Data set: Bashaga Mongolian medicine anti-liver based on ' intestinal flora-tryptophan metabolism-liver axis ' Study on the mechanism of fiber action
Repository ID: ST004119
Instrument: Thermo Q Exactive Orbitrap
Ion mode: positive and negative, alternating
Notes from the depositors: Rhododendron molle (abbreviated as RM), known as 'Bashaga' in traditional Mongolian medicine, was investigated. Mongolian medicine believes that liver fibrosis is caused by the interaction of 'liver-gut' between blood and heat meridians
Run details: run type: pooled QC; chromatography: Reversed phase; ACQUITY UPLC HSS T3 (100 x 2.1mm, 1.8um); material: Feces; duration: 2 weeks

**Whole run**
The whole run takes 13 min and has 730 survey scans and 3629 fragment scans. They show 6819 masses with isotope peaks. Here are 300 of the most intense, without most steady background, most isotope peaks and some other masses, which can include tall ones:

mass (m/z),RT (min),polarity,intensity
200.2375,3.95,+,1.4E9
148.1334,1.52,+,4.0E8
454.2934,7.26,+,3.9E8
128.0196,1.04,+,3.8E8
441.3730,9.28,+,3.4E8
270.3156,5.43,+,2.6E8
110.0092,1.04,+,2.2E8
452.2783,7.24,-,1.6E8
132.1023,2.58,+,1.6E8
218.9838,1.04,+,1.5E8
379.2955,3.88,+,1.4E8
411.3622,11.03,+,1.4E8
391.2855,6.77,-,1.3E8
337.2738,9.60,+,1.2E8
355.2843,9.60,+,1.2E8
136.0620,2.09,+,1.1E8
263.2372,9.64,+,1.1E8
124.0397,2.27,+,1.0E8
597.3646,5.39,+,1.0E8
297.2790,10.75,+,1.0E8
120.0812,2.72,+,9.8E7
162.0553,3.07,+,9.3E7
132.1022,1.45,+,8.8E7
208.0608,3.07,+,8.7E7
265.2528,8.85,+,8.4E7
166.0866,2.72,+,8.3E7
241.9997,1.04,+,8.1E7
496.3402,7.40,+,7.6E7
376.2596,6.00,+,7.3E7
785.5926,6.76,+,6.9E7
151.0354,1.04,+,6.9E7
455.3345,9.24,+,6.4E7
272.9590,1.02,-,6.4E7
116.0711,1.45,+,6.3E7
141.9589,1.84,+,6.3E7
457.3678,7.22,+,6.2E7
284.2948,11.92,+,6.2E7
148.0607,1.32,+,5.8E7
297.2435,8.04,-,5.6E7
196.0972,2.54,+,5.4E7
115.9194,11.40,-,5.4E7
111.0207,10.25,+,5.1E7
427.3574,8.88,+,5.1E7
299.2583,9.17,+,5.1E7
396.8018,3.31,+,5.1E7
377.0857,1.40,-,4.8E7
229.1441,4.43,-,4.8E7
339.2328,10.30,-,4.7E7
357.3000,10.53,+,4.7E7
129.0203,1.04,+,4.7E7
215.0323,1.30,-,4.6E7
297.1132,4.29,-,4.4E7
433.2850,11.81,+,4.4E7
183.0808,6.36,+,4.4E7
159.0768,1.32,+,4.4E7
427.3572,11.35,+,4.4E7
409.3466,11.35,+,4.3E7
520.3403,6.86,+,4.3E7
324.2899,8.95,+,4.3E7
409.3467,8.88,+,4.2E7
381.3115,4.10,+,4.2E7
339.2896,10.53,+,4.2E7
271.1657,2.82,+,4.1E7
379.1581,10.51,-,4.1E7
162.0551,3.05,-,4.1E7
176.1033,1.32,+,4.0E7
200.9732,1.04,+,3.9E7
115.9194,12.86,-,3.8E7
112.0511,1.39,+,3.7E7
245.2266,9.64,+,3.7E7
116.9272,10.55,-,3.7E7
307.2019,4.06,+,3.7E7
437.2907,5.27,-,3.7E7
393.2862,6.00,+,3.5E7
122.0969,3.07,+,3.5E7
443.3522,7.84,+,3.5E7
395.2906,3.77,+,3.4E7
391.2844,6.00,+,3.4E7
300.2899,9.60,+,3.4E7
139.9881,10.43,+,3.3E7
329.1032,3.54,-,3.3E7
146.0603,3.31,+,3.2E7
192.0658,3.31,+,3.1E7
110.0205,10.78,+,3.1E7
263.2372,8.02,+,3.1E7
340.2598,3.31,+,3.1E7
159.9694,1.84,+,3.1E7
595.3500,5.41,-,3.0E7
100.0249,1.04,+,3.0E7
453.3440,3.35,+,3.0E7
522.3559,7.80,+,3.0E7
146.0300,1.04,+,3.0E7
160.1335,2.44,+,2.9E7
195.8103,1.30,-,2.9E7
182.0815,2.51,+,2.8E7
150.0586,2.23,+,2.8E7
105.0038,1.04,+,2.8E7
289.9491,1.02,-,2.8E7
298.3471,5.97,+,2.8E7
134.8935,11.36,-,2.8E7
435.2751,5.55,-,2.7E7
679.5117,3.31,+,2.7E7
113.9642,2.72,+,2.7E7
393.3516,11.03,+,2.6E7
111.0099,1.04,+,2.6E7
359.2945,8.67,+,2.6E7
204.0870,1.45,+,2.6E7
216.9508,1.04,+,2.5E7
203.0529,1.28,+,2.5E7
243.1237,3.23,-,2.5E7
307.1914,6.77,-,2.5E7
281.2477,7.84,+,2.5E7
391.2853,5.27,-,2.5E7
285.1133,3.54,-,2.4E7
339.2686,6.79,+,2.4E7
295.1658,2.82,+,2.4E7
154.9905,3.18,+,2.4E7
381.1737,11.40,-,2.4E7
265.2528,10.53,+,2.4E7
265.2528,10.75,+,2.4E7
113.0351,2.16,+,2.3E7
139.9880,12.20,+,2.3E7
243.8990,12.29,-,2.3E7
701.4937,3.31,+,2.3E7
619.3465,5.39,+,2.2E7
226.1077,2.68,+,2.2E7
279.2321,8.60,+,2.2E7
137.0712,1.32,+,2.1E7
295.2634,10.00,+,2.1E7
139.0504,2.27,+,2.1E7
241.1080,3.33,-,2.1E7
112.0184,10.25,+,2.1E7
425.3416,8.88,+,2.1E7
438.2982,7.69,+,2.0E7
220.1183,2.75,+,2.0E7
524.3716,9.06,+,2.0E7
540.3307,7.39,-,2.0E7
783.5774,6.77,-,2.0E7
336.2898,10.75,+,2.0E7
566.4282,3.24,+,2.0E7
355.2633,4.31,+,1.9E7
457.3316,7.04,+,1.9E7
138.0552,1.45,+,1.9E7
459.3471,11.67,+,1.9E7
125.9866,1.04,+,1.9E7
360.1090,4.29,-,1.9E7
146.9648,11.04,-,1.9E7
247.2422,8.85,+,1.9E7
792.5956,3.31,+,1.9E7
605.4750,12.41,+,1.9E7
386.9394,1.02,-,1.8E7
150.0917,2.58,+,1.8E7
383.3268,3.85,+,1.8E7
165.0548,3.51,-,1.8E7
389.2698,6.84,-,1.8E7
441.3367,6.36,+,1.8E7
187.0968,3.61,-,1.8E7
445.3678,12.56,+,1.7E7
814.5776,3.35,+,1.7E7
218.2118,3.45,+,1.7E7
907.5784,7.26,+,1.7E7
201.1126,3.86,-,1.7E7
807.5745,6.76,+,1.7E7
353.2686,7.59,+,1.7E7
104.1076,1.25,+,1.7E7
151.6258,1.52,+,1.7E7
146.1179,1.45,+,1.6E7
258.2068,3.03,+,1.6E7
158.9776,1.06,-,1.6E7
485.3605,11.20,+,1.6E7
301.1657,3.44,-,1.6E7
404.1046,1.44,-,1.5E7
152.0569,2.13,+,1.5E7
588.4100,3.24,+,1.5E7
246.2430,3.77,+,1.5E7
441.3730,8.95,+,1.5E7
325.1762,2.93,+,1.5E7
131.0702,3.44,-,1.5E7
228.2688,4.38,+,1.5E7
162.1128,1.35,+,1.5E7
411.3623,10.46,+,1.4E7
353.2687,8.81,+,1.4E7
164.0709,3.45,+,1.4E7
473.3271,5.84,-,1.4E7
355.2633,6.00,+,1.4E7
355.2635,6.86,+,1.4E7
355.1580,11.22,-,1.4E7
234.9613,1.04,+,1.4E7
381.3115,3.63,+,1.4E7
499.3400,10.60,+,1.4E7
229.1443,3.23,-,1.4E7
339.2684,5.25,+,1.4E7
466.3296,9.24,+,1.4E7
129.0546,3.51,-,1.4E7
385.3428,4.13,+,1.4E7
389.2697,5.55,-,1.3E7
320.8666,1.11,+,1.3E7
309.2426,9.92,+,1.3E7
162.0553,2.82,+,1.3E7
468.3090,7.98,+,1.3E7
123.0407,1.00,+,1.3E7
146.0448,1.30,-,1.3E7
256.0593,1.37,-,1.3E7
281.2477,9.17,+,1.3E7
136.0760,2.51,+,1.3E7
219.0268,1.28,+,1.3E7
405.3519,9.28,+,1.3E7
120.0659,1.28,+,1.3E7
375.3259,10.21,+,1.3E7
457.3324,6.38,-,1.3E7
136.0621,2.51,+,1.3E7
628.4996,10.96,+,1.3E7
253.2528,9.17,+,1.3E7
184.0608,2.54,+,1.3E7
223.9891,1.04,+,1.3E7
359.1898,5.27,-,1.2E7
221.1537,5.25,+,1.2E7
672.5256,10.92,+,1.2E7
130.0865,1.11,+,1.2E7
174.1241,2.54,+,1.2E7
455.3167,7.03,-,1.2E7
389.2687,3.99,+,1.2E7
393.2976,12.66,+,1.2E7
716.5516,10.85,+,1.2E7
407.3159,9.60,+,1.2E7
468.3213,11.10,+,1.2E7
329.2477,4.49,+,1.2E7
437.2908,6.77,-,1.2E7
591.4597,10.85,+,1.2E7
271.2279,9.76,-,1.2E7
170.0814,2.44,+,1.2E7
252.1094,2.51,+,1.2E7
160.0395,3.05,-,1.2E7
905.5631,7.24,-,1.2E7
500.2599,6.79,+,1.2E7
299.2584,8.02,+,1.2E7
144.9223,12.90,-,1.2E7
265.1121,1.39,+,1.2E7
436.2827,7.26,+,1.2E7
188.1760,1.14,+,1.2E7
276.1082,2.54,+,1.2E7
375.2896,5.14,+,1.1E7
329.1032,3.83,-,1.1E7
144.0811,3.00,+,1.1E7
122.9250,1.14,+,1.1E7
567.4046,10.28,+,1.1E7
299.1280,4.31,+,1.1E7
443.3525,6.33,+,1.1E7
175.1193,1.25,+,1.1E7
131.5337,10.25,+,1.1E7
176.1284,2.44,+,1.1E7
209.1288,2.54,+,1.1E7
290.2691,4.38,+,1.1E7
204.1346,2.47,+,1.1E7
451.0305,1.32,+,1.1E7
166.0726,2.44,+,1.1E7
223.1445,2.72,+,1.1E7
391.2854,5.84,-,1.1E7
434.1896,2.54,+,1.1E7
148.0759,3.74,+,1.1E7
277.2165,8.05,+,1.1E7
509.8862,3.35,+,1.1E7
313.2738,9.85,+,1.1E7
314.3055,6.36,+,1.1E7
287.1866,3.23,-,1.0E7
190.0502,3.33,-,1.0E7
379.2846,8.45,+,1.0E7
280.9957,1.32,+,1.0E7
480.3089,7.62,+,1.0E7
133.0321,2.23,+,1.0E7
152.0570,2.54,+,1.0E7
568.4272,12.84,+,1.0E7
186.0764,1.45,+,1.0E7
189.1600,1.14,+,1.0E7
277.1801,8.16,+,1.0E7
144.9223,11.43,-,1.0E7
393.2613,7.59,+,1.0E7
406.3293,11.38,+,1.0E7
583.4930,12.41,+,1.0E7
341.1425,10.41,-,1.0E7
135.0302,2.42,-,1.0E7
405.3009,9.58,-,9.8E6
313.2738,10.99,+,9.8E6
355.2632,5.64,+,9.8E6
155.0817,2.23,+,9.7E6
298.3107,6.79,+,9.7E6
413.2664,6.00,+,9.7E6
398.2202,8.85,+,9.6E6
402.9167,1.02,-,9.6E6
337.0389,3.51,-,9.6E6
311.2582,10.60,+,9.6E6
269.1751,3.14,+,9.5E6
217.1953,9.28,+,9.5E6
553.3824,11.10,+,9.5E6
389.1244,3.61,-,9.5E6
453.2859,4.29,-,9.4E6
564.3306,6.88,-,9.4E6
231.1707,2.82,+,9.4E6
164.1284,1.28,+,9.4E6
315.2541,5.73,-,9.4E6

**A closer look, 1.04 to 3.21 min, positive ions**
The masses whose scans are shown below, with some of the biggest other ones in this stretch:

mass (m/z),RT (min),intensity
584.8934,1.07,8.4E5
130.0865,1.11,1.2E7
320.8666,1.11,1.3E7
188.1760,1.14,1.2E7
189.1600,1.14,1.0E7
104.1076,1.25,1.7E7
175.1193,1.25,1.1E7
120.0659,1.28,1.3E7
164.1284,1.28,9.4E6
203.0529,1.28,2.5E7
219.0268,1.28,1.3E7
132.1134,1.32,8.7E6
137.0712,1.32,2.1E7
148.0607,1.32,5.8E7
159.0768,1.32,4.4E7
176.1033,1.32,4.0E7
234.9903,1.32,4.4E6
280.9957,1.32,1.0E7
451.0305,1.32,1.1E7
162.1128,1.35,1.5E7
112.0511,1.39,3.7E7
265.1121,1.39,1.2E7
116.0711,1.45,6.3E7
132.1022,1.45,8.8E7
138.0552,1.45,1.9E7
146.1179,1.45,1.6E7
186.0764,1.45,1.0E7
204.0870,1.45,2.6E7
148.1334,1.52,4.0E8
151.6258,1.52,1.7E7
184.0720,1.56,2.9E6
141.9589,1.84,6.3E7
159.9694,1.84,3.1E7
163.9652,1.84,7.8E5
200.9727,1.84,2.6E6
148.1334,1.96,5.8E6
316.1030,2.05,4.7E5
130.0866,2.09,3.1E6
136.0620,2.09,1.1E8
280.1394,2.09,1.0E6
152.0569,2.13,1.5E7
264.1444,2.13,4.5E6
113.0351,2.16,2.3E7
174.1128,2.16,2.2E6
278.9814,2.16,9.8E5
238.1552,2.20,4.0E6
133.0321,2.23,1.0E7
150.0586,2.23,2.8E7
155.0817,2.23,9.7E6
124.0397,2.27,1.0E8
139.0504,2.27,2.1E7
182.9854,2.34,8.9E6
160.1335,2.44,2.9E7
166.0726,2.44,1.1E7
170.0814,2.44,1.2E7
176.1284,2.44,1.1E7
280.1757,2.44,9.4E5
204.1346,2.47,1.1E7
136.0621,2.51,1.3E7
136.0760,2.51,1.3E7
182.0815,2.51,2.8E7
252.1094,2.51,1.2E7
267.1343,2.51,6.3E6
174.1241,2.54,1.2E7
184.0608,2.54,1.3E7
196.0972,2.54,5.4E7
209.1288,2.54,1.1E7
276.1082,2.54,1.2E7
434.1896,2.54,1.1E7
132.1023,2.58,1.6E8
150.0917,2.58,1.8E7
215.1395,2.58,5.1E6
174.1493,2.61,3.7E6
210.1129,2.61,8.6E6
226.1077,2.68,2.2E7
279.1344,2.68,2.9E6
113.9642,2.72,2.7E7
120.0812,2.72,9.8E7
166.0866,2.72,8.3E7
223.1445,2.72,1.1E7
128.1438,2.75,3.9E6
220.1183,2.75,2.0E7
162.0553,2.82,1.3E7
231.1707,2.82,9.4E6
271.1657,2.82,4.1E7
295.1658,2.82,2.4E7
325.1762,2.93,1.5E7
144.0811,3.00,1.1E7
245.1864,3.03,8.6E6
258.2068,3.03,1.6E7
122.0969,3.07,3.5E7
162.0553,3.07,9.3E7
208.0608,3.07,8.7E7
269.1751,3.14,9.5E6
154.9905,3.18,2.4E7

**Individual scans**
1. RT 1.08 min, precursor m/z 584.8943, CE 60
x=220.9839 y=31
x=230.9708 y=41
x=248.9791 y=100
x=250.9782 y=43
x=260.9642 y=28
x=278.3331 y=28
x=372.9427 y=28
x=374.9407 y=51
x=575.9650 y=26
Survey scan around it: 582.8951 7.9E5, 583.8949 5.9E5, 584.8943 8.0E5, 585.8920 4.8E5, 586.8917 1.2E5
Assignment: Reads as inorganic or metal-containing ion.

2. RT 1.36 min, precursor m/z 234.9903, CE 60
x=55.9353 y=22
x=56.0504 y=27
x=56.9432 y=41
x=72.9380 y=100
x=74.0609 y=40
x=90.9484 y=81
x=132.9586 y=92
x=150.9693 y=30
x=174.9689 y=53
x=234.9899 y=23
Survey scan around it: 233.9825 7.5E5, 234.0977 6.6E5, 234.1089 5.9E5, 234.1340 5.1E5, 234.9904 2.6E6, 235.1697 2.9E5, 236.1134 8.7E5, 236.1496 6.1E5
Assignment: Reads as inorganic or metal-containing ion.

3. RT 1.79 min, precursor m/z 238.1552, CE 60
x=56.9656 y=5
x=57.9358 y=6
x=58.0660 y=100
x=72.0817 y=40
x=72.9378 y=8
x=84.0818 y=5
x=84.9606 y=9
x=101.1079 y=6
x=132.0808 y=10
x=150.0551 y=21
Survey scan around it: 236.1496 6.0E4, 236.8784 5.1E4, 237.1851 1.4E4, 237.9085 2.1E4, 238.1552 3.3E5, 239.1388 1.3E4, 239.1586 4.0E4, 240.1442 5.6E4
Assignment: C12H20N3O2+; most likely C12H19N3O2 as [M+H]+. No structure assigned. This scan alone may not settle the call.
Peak assignments:
  58.0660 C3H8N+ (C9H12N2O2 lost)
  72.0817 C4H10N+ (C8H10N2O2 lost)
  84.0818 C5H10N+ (C7H10N2O2 lost)
  101.1079 C5H13N2+ (C7H7NO2 lost)
  132.0808 C9H10N+ (C3H10N2O2 lost)
  150.0551 C8H8NO2+ (C4H12N2 lost)

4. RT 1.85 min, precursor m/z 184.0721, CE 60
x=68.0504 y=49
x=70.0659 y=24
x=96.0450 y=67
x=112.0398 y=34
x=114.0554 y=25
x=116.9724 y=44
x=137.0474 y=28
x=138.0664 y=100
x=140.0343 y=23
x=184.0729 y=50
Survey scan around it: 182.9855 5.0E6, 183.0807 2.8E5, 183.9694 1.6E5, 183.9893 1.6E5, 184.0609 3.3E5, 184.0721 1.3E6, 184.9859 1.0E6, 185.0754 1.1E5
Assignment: C7H10N3O3+; most likely C7H9N3O3 as [M+H]+. No structure assigned.
Possible structures for C7H9N3O3 [M+H]+ (probability):
  Cc1nc(N)[nH]c(=O)c1CC(=O)O 0.36
  none of these 0.64
Peak assignments:
  68.0504 C4H6N+ (C3H4N2O3 lost)
  70.0659 C4H8N+ (C3H2N2O3 lost)
  96.0450 C5H6NO+ (C2H4N2O2 lost)
  112.0398 C5H6NO2+ (C2H4N2O lost)
  114.0554 C5H8NO2+ (C2H2N2O lost)
  138.0664 C6H8N3O+ (CH2O2 lost)
  140.0343 C6H6NO3+ (CH4N2 lost)
  184.0729 C7H10N3O3+ precursor

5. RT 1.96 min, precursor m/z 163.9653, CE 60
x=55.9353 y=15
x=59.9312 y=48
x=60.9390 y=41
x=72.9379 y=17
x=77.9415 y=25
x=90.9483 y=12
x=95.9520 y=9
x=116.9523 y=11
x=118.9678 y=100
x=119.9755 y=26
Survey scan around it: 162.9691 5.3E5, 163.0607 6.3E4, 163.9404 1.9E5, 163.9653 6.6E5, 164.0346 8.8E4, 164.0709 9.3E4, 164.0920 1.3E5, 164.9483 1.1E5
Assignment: Reads as inorganic or metal-containing ion.

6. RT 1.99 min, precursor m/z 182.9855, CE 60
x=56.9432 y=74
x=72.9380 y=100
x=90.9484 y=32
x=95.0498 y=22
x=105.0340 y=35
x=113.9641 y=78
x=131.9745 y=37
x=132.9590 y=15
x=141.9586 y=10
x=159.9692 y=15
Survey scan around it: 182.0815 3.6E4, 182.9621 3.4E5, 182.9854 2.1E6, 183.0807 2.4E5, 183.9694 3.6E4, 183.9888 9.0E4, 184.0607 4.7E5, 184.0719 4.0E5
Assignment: Reads as inorganic or metal-containing ion.

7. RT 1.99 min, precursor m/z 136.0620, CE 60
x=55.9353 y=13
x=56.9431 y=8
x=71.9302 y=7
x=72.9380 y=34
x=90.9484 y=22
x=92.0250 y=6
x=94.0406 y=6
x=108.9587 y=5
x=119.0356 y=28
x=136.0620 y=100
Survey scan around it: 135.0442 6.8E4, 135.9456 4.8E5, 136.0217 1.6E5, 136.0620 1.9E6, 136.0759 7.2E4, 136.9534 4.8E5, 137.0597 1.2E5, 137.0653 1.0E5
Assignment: The ion is C5H6N5+.

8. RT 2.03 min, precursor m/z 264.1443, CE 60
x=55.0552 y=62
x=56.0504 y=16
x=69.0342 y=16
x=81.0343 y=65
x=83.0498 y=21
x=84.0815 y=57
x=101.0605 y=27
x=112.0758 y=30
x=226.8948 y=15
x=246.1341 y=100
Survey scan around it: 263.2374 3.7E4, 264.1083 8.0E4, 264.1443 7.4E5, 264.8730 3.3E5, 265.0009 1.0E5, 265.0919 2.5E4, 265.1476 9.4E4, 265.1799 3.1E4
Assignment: C11H22NO6+; most likely C11H21NO6 as [M+H]+. No structure assigned.
Peak assignments:
  55.0552 C4H7+
  56.0504 C3H6N+
  69.0342 C4H5O+ (C7H17NO5 lost)
  81.0343 C5H5O+
  83.0498 C5H7O+ (C6H15NO5 lost)
  84.0815 C5H10N+ (C6H12O6 lost)
  101.0605 C5H9O2+ (C6H13NO4 lost)
  112.0758 C6H10NO+ (C5H12O5 lost)
  246.1341 C11H20NO5+ (H2O lost)

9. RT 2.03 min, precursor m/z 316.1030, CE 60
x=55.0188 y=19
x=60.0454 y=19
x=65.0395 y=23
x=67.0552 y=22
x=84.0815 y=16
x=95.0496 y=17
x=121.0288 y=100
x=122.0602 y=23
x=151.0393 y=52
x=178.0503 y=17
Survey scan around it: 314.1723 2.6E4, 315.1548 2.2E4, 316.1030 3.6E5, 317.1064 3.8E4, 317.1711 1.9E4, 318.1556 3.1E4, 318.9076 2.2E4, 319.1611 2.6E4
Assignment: The ion is C13H18NO8+.
Peak assignments:
  55.0188 C3H3O+
  60.0454 C2H6NO+
  65.0395 C5H5+
  67.0552 C5H7+
  84.0815 C5H10N+
  95.0496 C6H7O+
  121.0288 C7H5O2+ (C6H13NO6 lost)
  122.0602 C7H8NO+ (C6H10O7 lost)
  151.0393 C8H7O3+ (C5H11NO5 lost)
  178.0503 C9H8NO3+ (C4H10O5 lost)

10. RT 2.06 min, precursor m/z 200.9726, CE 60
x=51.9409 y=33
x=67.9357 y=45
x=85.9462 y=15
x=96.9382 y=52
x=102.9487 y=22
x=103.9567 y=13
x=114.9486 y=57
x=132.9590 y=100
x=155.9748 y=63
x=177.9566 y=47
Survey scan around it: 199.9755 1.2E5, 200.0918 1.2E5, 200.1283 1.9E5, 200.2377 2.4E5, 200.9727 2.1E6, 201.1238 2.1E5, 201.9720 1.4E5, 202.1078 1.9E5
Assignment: Reads as inorganic or metal-containing ion.

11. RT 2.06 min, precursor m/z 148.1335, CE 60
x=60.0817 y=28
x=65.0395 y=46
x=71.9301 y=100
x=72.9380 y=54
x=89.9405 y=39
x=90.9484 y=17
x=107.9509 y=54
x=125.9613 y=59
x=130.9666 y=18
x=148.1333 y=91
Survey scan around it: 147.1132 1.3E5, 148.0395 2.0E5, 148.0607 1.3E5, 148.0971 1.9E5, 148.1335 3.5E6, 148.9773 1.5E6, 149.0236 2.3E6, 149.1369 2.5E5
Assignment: The ion is C7H18NO2+. This scan alone may not settle the call. Some main peaks are unassigned, so the spectrum may be mixed.

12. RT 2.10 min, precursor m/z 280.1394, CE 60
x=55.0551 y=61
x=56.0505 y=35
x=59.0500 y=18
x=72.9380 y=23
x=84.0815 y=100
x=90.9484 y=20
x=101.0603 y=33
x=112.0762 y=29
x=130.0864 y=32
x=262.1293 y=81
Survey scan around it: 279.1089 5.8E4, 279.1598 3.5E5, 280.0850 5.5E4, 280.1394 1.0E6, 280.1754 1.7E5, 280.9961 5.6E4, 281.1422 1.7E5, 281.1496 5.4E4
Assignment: C11H22NO7+; most likely C11H21NO7 as [M+H]+. No structure assigned.
Possible structures for C11H21NO7 [M+H]+ (probability):
  O=C(O)CCCCNCC(=O)C(O)C(O)C(O)CO 0.18
  O=C(O)CCCCNCC1(O)OC(CO)C(O)C1O (in silico) 0.11
  none of these 0.71
Peak assignments:
  55.0551 C4H7+
  56.0505 C3H6N+
  59.0500 C3H7O+
  84.0815 C5H10N+ (C6H12O7 lost)
  101.0603 C5H9O2+ (C6H13NO5 lost)
  112.0762 C6H10NO+ (C5H12O6 lost)
  130.0864 C6H12NO2+ (C5H10O5 lost)
  262.1293 C11H20NO6+ (H2O lost)

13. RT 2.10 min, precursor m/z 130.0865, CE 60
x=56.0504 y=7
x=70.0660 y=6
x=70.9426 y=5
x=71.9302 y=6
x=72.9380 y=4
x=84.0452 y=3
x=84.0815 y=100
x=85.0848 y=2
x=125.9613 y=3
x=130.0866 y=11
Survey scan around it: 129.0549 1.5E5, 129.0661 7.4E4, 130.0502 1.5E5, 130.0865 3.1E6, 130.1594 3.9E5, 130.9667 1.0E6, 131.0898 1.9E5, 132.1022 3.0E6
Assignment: C6H12NO2+; most likely C6H11NO2 as [M+H]+. No structure assigned. Class: Carboxylic acids and derivatives.
Possible structures for C6H11NO2 [M+H]+ (probability):
  Pipecolic acid, O=C(O)C1CCCCN1 0.48
  N-Methyl-L-proline, CN1CCCC1C(=O)O 0.04
  none of these 0.48
Peak assignments:
  56.0504 C3H6N+ (C3H6O2 lost)
  70.0660 C4H8N+ (C2H4O2 lost)
  84.0815 C5H10N+ (CH2O2 lost)
  130.0866 C6H12NO2+ precursor

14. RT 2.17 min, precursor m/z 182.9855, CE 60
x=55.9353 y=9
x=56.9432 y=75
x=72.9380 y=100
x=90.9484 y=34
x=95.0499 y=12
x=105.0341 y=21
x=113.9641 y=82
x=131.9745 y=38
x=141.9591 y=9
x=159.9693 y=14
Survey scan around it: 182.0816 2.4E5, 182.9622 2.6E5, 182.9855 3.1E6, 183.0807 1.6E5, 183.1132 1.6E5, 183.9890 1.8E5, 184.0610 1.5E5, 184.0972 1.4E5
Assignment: Reads as inorganic or metal-containing ion.

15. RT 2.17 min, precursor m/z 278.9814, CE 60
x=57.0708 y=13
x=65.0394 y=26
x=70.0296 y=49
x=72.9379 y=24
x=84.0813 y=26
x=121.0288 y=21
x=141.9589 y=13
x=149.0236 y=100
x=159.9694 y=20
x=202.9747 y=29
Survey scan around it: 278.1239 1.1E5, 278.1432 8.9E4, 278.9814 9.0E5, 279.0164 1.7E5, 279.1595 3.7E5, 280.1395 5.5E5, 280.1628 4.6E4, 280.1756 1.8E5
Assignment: Fragments with one fitting formula: 70.0296 C3H4NO+.

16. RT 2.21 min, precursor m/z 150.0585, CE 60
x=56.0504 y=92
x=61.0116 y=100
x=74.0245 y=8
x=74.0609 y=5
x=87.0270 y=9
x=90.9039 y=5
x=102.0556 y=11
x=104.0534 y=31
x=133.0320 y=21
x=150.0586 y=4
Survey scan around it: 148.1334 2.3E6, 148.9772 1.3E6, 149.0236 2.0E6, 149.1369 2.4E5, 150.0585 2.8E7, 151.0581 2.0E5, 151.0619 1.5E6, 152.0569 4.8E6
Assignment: Best structure, with high confidence: Methionine, CSCCC(N)C(=O)O (C5H11NO2S, [M+H]+).
Possible structures for C5H11NO2S [M+H]+ (probability):
  Methionine, CSCCC(N)C(=O)O 0.92
  none of these 0.08
Peak assignments:
  56.0504 C3H6N+ (C2H6O2S lost)
  61.0116 C2H5S+ (C3H7NO2 lost)
  74.0245 C2H4NO2+ (C3H8S lost)
  74.0609 C3H8NO+ (C2H4OS lost)
  87.0270 C4H7S+ (CH5NO2 lost)
  102.0556 C4H8NO2+ (CH4S lost)
  104.0534 C4H10NS+ (CH2O2 lost)
  133.0320 C5H9O2S+ (NH3 lost)
  150.0586 C5H12NO2S+ precursor

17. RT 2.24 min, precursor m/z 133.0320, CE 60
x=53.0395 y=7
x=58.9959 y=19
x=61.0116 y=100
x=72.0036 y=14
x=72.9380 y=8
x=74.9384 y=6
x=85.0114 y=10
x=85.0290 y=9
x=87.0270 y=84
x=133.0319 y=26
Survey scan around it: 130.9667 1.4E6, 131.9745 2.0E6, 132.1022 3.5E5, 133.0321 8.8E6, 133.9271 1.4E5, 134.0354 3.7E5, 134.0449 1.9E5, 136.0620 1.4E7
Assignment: Appears at about the same time as scan 16, and together they fit one molecule, C5H11NO2S, as [M+H]+ there and [M+H-NH3]+ here. So this ion is probably C5H9O2S+.
Possible structures for C5H8O2S [M+H]+ (probability):
  3-methylsulfanyloxolan-2-one, CSC1CCOC1=O 0.42
  none of these 0.58
Peak assignments:
  53.0395 C4H5+ (CH4O2S lost)
  58.9959 C2H3S+ (C3H6O2 lost)
  61.0116 C2H5S+ (C3H4O2 lost)
  85.0114 C4H5S+ (CH4O2 lost)
  85.0290 C4H5O2+ (CH4S lost)
  87.0270 C4H7S+ (CH2O2 lost)
  133.0319 C5H9O2S+ precursor

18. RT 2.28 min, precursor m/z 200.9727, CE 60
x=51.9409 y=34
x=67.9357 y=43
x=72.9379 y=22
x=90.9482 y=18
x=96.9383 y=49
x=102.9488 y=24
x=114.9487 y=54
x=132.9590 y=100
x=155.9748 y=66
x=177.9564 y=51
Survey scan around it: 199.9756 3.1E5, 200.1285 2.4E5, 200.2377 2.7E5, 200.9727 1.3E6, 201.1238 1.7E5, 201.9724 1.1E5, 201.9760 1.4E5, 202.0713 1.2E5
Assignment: Reads as inorganic or metal-containing ion.

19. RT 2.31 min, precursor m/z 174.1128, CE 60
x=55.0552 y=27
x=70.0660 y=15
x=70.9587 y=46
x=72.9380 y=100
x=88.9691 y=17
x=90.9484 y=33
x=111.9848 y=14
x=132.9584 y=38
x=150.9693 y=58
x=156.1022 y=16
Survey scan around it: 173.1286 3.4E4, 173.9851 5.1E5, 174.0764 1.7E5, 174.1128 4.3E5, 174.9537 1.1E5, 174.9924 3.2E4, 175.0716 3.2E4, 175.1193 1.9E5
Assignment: The ion is C8H16NO3+. This scan alone may not settle the call. Some main peaks are unassigned, so the spectrum may be mixed. The spectrum may be mixed.

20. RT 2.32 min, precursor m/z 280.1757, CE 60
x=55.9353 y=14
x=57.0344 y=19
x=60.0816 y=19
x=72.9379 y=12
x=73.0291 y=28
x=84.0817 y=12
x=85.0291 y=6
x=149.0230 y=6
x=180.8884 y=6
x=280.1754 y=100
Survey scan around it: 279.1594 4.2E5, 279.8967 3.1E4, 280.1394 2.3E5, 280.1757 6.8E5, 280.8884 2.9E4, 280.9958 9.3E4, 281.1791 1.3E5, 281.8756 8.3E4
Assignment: The ion is C12H26NO6+.
Peak assignments:
  57.0344 C3H5O+
  60.0816 C3H10N+
  73.0291 C3H5O2+
  84.0817 C5H10N+ (C7H16O6 lost)
  85.0291 C4H5O2+
  280.1754 C12H26NO6+ precursor

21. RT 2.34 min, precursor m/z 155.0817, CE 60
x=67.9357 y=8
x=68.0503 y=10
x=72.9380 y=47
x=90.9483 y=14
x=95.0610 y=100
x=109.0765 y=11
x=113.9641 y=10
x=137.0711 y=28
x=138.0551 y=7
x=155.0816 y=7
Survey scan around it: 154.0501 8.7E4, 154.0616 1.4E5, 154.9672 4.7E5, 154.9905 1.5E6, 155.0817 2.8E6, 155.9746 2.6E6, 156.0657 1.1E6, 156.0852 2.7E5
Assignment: Best ion formula, uncertain: C7H11N2O2+. This scan alone may not settle the call.
Peak assignments:
  68.0503 C4H6N+ (C3H5NO2 lost)
  95.0610 C5H7N2+ (C2H4O2 lost)
  109.0765 C6H9N2+ (CH2O2 lost)
  137.0711 C7H9N2O+ (H2O lost)
  138.0551 C7H8NO2+ (NH3 lost)
  155.0816 C7H11N2O2+ precursor

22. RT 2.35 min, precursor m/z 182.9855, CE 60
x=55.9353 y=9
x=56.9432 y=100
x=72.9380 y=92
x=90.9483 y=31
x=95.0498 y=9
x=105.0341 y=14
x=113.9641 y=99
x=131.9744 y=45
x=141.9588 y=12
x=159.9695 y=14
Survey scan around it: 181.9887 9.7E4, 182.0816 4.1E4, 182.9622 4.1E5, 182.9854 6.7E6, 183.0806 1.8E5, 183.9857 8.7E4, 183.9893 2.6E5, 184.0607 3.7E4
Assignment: Reads as inorganic or metal-containing ion.

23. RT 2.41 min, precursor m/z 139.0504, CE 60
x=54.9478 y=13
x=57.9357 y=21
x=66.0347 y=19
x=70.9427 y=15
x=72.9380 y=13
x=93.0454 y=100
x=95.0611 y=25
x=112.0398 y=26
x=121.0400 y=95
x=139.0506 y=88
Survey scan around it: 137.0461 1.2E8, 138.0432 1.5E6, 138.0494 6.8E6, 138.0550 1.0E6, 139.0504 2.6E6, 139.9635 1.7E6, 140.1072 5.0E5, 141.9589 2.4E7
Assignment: [M+H]+ of C6H6N2O2; best candidate, uncertain: Urocanic acid, O=C(O)C=Cc1cnc[nH]1.
Possible structures for C6H6N2O2 [M+H]+ (probability):
  Urocanic acid, O=C(O)C=Cc1cnc[nH]1 0.54
  2-(2H-pyrimidin-5-ylidene)acetic acid, O=C(O)C=C1C=NCN=C1 0.28
  2-(1H-pyrimidin-6-ylidene)acetic acid, O=C(O)C=C1C=CN=CN1 0.07
  none of these 0.11
Peak assignments:
  66.0347 C4H4N+ (C2H3NO2 lost)
  93.0454 C5H5N2+ (CH2O2 lost)
  95.0611 C5H7N2+ (CO2 lost)
  112.0398 C5H6NO2+ (HCN lost)
  121.0400 C6H5N2O+ (H2O lost)
  139.0506 C6H7N2O2+ precursor

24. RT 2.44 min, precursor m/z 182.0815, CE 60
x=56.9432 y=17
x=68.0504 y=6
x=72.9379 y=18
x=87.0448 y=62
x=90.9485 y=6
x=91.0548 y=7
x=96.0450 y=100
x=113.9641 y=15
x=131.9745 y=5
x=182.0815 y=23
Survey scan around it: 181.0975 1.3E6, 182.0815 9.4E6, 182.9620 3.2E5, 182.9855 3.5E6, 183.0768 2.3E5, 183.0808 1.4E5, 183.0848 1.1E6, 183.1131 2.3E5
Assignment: Best ion formula, uncertain: C9H12NO3+.
Possible structures for C9H11NO3 [M+H]+ (probability):
  4-(2-Formyl-1H-pyrrol-1-yl)butanoic acid, O=Cc1cccn1CCCC(=O)O 0.15
  none of these 0.85
Peak assignments:
  68.0504 C4H6N+ (C5H6O3 lost)
  87.0448 C4H7O2+ (C5H5NO lost)
  91.0548 C7H7+ (C2H5NO3 lost)
  96.0450 C5H6NO+ (C4H6O2 lost)
  182.0815 C9H12NO3+ precursor

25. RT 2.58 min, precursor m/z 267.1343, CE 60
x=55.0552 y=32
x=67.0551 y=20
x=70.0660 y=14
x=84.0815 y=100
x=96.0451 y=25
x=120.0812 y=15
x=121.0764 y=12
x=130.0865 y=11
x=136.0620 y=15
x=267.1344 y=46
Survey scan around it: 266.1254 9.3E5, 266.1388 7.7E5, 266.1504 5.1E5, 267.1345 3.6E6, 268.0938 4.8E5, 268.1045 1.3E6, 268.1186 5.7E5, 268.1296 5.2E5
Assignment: The ion is C13H19N2O4+. Another ion of the same compound would help confirm this.
Peak assignments:
  55.0552 C4H7+
  67.0551 C5H7+
  70.0660 C4H8N+ (C9H11NO4 lost)
  84.0815 C5H10N+ (C8H9NO4 lost)
  96.0451 C5H6NO+ (C8H13NO3 lost)
  120.0812 C8H10N+ (C5H9NO4 lost)
  121.0764 C7H9N2+ (C6H10O4 lost)
  130.0865 C6H12NO2+ (C7H7NO2 lost)
  136.0620 C4H10NO4+ (C9H9N lost)
  267.1344 C13H19N2O4+ precursor

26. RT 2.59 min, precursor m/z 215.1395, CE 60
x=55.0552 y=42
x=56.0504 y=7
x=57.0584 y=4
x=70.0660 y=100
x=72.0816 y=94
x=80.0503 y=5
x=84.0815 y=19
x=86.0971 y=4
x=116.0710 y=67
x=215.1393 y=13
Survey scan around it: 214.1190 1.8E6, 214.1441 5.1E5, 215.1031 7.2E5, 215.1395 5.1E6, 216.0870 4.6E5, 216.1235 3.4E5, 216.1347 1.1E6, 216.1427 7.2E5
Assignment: C10H19N2O3+; most likely C10H18N2O3 as [M+H]+. No structure assigned.
Possible structures for C10H18N2O3 [M+H]+ (probability):
  1-[2-(propylamino)acetyl]pyrrolidine-2-carboxylic acid, CCCNCC(=O)N1CCCC1C(=O)O 0.07
  Valylproline, CC(C)C(N)C(=O)N1CCCC1C(=O)O 0.05
  1-[2-(propan-2-ylamino)acetyl]pyrrolidine-2-carboxylic acid, CC(C)NCC(=O)N1CCCC1C(=O)O 0.04
  none of these 0.84
Peak assignments:
  55.0552 C4H7+ (C6H12N2O3 lost)
  56.0504 C3H6N+ (C7H13NO3 lost)
  70.0660 C4H8N+ (C6H11NO3 lost)
  72.0816 C4H10N+ (C6H9NO3 lost)
  80.0503 C5H6N+ (C5H13NO3 lost)
  84.0815 C5H10N+ (C5H9NO3 lost)
  86.0971 C5H12N+ (C5H7NO3 lost)
  116.0710 C5H10NO2+ (C5H9NO lost)
  215.1393 C10H19N2O3+ precursor

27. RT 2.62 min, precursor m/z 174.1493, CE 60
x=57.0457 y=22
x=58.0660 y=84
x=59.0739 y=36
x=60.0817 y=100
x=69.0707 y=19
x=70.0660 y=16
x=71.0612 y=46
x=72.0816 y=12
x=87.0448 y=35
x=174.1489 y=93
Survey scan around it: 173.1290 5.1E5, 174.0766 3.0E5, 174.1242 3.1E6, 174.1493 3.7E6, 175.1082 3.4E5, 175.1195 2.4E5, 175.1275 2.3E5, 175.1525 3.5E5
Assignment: The ion is C9H20NO2+.
Possible structures for C9H19NO2 [M+H]+ (probability):
  3-methyl-2-(trimethylammonio)pentanoate, CCC(C)C(C(=O)[O-])[N+](C)(C)C 0.16
  [(1S)-1-carboxy-3-methylbutyl]-trimethylazanium, CC(C)CC(C(=O)[O-])[N+](C)(C)C 0.11
  none of these 0.73
Peak assignments:
  58.0660 C3H8N+ (C6H12O2 lost)
  60.0817 C3H10N+ (C6H10O2 lost)
  69.0707 C5H9+ (C4H11NO2 lost)
  70.0660 C4H8N+ (C5H12O2 lost)
  72.0816 C4H10N+ (C5H10O2 lost)
  87.0448 C4H7O2+ (C5H13N lost)
  174.1489 C9H20NO2+ precursor

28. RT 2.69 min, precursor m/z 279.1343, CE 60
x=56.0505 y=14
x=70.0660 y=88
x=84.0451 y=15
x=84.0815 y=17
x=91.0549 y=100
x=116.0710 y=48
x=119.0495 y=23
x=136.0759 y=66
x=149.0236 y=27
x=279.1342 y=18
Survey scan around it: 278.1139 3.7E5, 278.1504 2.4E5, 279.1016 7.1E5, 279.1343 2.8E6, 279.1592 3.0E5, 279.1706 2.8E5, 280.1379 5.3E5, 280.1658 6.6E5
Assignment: C14H18N2O4, [M+H]+: tyrosyl-proline or an isomer (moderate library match). NC(Cc1ccc(O)cc1)C(=O)N1CCCC1C(=O)O.
Peak assignments:
  70.0660 C4H8N+
  84.0815 C5H10N+ (C9H9NO4 lost)
  91.0549 C7H7+ (C7H12N2O4 lost)
  116.0710 C5H10NO2+ (C9H9NO2 lost)
  119.0495 C8H7O+ (C6H12N2O3 lost)
  136.0759 C8H10NO+ (C6H9NO3 lost)
  279.1342 C14H19N2O4+ precursor

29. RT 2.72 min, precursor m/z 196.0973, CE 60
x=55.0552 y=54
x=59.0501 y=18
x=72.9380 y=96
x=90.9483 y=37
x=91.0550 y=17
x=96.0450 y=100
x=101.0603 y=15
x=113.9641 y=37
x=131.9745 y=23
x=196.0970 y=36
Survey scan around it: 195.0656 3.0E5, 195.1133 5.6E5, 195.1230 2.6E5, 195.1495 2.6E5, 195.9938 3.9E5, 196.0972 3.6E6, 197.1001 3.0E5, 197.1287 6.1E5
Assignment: Best ion formula, uncertain: C10H14NO3+.
Peak assignments:
  55.0552 C4H7+ (C6H7NO3 lost)
  59.0501 C3H7O+ (C7H7NO2 lost)
  91.0550 C7H7+ (C3H7NO3 lost)
  96.0450 C5H6NO+ (C5H8O2 lost)
  101.0603 C5H9O2+ (C5H5NO lost)
  196.0970 C10H14NO3+ precursor

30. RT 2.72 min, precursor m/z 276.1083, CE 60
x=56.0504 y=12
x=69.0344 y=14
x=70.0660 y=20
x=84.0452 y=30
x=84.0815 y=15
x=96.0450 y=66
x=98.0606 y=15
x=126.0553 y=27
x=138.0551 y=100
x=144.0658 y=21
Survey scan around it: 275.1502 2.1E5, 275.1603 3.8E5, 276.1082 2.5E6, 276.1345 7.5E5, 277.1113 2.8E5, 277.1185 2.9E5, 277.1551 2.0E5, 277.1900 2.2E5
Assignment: The ion is C11H18NO7+.
Peak assignments:
  56.0504 C3H6N+
  69.0344 C4H5O+
  70.0660 C4H8N+
  84.0452 C4H6NO+ (C7H12O6 lost)
  84.0815 C5H10N+ (C6H8O7 lost)
  96.0450 C5H6NO+ (C6H12O6 lost)
  98.0606 C5H8NO+ (C6H10O6 lost)
  126.0553 C6H8NO2+ (C5H10O5 lost)
  138.0551 C7H8NO2+ (C4H10O5 lost)
  144.0658 C6H10NO3+ (C5H8O4 lost)

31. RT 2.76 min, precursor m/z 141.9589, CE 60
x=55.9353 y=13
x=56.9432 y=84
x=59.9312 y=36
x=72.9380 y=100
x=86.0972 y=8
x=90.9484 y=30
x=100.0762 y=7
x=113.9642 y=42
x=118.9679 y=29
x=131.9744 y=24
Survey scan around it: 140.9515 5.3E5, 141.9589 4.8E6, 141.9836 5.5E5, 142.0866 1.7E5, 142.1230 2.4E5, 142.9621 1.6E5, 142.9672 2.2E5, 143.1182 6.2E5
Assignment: Reads as inorganic or metal-containing ion.

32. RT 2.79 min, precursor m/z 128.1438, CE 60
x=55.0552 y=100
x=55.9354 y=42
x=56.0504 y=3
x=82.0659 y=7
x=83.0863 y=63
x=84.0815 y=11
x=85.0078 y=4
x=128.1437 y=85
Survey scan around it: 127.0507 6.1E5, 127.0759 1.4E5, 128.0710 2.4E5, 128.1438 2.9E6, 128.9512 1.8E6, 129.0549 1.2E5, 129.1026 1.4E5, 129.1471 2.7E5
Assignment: [M+H]+ of C8H17N; best candidate, uncertain: N,N-Dimethylcyclohexanamine, CN(C)C1CCCCC1.
Possible structures for C8H17N [M+H]+ (probability):
  N,N-Dimethylcyclohexanamine, CN(C)C1CCCCC1 0.67
  none of these 0.33
Peak assignments:
  55.0552 C4H7+ (C4H11N lost)
  83.0863 C6H11+ (C2H7N lost)
  84.0815 C5H10N+ (C3H8 lost)
  128.1437 C8H18N+ precursor

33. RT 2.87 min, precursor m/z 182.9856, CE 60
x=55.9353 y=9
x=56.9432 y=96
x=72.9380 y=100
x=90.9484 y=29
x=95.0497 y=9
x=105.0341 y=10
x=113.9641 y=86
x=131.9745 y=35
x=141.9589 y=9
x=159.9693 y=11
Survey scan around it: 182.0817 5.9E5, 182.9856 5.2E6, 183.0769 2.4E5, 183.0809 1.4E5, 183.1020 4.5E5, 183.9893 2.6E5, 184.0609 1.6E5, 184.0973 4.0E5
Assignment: Reads as inorganic or metal-containing ion.

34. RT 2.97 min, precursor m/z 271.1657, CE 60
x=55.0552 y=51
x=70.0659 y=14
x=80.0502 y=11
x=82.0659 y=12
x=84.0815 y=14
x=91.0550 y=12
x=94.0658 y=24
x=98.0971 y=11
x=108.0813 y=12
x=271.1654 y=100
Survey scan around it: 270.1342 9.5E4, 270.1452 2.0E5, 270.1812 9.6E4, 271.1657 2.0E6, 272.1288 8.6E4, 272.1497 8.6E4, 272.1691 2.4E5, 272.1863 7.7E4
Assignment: Best ion formula, uncertain: C13H23N2O4+.
Possible structures for C13H22N2O4 [M+H]+ (probability):
  O=C(O)CCCCN=CCC=NCCCCC(=O)O (in silico) 0.20
  none of these 0.80
Peak assignments:
  55.0552 C4H7+
  70.0659 C4H8N+
  80.0502 C5H6N+ (C8H17NO4 lost)
  82.0659 C5H8N+ (C8H15NO4 lost)
  84.0815 C5H10N+ (C8H13NO4 lost)
  91.0550 C7H7+ (C6H16N2O4 lost)
  94.0658 C6H8N+ (C7H15NO4 lost)
  98.0971 C6H12N+ (C7H11NO4 lost)
  108.0813 C7H10N+ (C6H13NO4 lost)
  271.1654 C13H23N2O4+ precursor

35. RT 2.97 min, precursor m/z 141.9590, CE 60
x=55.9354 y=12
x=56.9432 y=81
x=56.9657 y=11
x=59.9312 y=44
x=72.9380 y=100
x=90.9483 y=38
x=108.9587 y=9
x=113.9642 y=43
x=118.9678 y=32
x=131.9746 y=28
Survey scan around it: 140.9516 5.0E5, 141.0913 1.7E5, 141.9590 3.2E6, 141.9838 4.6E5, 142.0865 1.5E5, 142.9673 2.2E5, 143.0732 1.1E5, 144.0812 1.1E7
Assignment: Reads as inorganic or metal-containing ion.

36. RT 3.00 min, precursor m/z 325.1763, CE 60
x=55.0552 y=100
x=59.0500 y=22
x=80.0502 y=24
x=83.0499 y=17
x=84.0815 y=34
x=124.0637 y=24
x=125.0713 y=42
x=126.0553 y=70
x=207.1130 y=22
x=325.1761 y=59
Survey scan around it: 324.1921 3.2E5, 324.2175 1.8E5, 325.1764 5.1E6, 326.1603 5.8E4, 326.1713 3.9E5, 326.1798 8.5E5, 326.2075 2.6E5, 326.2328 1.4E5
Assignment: Best ion formula, uncertain: C16H25N2O5+. This spectrum alone may not be enough to confirm it.
Peak assignments:
  55.0552 C4H7+
  59.0500 C3H7O+
  80.0502 C5H6N+
  83.0499 C5H7O+
  84.0815 C5H10N+
  124.0637 C6H8N2O+•
  125.0713 C6H9N2O+
  126.0553 C6H8NO2+ (C10H17NO3 lost)
  207.1130 C11H15N2O2+ (C5H10O3 lost)
  325.1761 C16H25N2O5+ precursor

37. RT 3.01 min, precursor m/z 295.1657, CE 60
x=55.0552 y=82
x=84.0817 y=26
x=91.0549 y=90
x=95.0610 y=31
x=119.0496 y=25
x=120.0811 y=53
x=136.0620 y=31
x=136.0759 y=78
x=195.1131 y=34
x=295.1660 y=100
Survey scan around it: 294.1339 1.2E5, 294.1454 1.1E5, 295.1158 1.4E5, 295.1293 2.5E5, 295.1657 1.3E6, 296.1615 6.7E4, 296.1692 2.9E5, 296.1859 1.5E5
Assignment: [M+H]+ of C15H22N2O4; a weak lead is H-Tyr-Leu-OH, CC(C)CC(NC(=O)C(N)Cc1ccc(O)cc1)C(=O)O or something close to it. This spectrum alone may not be enough to confirm it.
Peak assignments:
  55.0552 C4H7+
  84.0817 C5H10N+
  91.0549 C7H7+
  95.0610 C5H7N2+
  119.0496 C8H7O+ (C7H16N2O3 lost)
  120.0811 C8H10N+ (C7H13NO4 lost)
  136.0620 C4H10NO4+ (C11H13N lost)
  136.0759 C8H10NO+ (C7H13NO3 lost)
  195.1131 C10H15N2O2+ (C5H8O2 lost)
  295.1660 C15H23N2O4+ precursor

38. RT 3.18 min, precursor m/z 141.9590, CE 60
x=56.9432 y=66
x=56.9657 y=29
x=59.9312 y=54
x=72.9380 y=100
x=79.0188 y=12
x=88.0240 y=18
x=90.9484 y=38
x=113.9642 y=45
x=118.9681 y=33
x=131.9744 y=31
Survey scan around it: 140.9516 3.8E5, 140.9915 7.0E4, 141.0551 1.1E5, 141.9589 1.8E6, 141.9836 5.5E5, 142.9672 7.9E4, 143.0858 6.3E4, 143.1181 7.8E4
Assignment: Reads as inorganic or metal-containing ion.

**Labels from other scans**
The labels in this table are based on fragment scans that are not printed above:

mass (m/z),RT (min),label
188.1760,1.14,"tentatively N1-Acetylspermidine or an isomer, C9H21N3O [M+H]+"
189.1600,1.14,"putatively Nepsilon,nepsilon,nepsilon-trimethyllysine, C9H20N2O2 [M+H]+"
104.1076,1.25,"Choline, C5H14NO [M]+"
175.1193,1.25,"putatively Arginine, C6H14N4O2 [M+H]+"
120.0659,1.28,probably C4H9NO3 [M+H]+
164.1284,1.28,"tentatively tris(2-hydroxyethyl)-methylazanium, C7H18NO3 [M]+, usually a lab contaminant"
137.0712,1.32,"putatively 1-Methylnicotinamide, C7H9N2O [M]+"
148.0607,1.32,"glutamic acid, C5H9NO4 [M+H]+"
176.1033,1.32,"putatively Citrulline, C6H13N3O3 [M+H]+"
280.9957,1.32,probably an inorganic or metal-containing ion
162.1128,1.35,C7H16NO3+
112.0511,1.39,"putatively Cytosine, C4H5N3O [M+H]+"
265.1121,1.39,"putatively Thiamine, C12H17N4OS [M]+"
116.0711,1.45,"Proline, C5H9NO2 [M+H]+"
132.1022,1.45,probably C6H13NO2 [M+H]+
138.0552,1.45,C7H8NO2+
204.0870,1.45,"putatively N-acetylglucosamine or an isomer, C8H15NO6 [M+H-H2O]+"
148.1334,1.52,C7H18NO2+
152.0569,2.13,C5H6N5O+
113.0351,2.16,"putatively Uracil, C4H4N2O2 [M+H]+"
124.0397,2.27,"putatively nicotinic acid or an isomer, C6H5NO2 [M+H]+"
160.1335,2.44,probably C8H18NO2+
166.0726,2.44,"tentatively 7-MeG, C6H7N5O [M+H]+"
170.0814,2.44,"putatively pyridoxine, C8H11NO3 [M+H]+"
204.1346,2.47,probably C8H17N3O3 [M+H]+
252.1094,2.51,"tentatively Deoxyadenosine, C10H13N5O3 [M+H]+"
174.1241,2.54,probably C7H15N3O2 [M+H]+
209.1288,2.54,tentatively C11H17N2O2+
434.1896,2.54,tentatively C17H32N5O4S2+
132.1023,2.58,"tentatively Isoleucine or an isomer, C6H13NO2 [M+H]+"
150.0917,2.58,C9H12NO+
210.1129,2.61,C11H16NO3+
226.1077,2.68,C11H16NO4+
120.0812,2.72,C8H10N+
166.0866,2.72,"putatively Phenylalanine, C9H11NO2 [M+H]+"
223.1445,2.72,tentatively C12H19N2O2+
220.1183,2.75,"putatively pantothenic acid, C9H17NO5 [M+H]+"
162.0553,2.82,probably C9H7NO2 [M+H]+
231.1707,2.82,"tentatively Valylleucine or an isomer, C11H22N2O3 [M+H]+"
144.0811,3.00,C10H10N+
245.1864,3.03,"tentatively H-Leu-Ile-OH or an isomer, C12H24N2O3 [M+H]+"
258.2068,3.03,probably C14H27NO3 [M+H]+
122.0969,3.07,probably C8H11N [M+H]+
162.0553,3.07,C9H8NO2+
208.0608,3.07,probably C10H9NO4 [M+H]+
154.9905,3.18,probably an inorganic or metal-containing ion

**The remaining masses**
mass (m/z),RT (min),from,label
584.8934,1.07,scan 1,probably an inorganic or metal-containing ion
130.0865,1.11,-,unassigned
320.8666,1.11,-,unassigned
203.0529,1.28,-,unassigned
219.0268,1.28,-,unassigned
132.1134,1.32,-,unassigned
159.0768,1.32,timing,probably [M+H-NH3]+ of the molecule that gives 176.1033 (putatively Citrulline)
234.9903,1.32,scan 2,probably an inorganic or metal-containing ion
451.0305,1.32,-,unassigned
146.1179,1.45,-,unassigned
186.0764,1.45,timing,probably [M+H-2H2O]+ of the molecule that gives 204.0870 (putatively N-acetylglucosamine or an isomer)
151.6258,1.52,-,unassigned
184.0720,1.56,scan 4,probably C7H9N3O3 [M+H]+
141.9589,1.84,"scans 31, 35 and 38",probably an inorganic or metal-containing ion
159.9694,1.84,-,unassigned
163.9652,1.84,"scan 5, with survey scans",probably an isotope peak of 161.9699
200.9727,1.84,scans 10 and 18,probably an inorganic or metal-containing ion
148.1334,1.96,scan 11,probably C7H18NO2+ (the spectrum may be mixed)
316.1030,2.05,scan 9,C13H18NO8+
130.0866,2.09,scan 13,probably C6H11NO2 [M+H]+
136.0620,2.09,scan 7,probably C5H6N5+
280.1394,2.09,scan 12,probably C11H21NO7 [M+H]+
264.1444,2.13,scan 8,probably C11H21NO6 [M+H]+
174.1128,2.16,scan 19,probably C8H16NO3+ (the spectrum may be mixed)
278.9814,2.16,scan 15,unassigned
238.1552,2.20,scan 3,probably C12H19N3O2 [M+H]+
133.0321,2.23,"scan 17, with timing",probably [M+H-NH3]+ of the molecule that gives 150.0586 (Methionine)
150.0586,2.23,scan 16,"Methionine, C5H11NO2S [M+H]+"
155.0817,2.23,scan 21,tentatively C7H11N2O2+
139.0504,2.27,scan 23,"tentatively Urocanic acid, C6H6N2O2 [M+H]+"
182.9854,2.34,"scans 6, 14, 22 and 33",probably an inorganic or metal-containing ion
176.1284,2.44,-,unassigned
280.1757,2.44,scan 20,C12H26NO6+
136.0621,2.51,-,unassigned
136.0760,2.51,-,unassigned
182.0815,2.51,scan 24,tentatively C9H12NO3+
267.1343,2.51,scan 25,probably C13H19N2O4+
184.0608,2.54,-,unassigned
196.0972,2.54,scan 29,tentatively C10H14NO3+
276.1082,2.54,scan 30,C11H18NO7+
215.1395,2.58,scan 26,probably C10H18N2O3 [M+H]+
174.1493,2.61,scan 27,C9H20NO2+
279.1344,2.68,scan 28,"tentatively tyrosyl-proline or an isomer, C14H18N2O4 [M+H]+"
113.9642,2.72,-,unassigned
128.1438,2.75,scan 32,"tentatively N,N-Dimethylcyclohexanamine, C8H17N [M+H]+, usually a lab contaminant"
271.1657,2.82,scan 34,tentatively C13H23N2O4+
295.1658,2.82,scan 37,"tentatively H-Tyr-Leu-OH or an isomer, C15H22N2O4 [M+H]+"
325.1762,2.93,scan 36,tentatively C16H25N2O5+
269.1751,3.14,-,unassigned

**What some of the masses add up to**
- At 1.32 min, 2 masses probably come from one molecule, putatively Citrulline (C6H13N3O3): 176.1033 [M+H]+ and 159.0768 [M+H-NH3]+.
- At 1.45 min, 2 masses probably come from one molecule, putatively N-acetylglucosamine or an isomer (C8H15NO6): 204.0870 [M+H-H2O]+ and 186.0764 [M+H-2H2O]+.
- At 2.23 min, 2 masses probably come from one molecule, Methionine (C5H11NO2S): 150.0586 [M+H]+ and 133.0321 [M+H-NH3]+.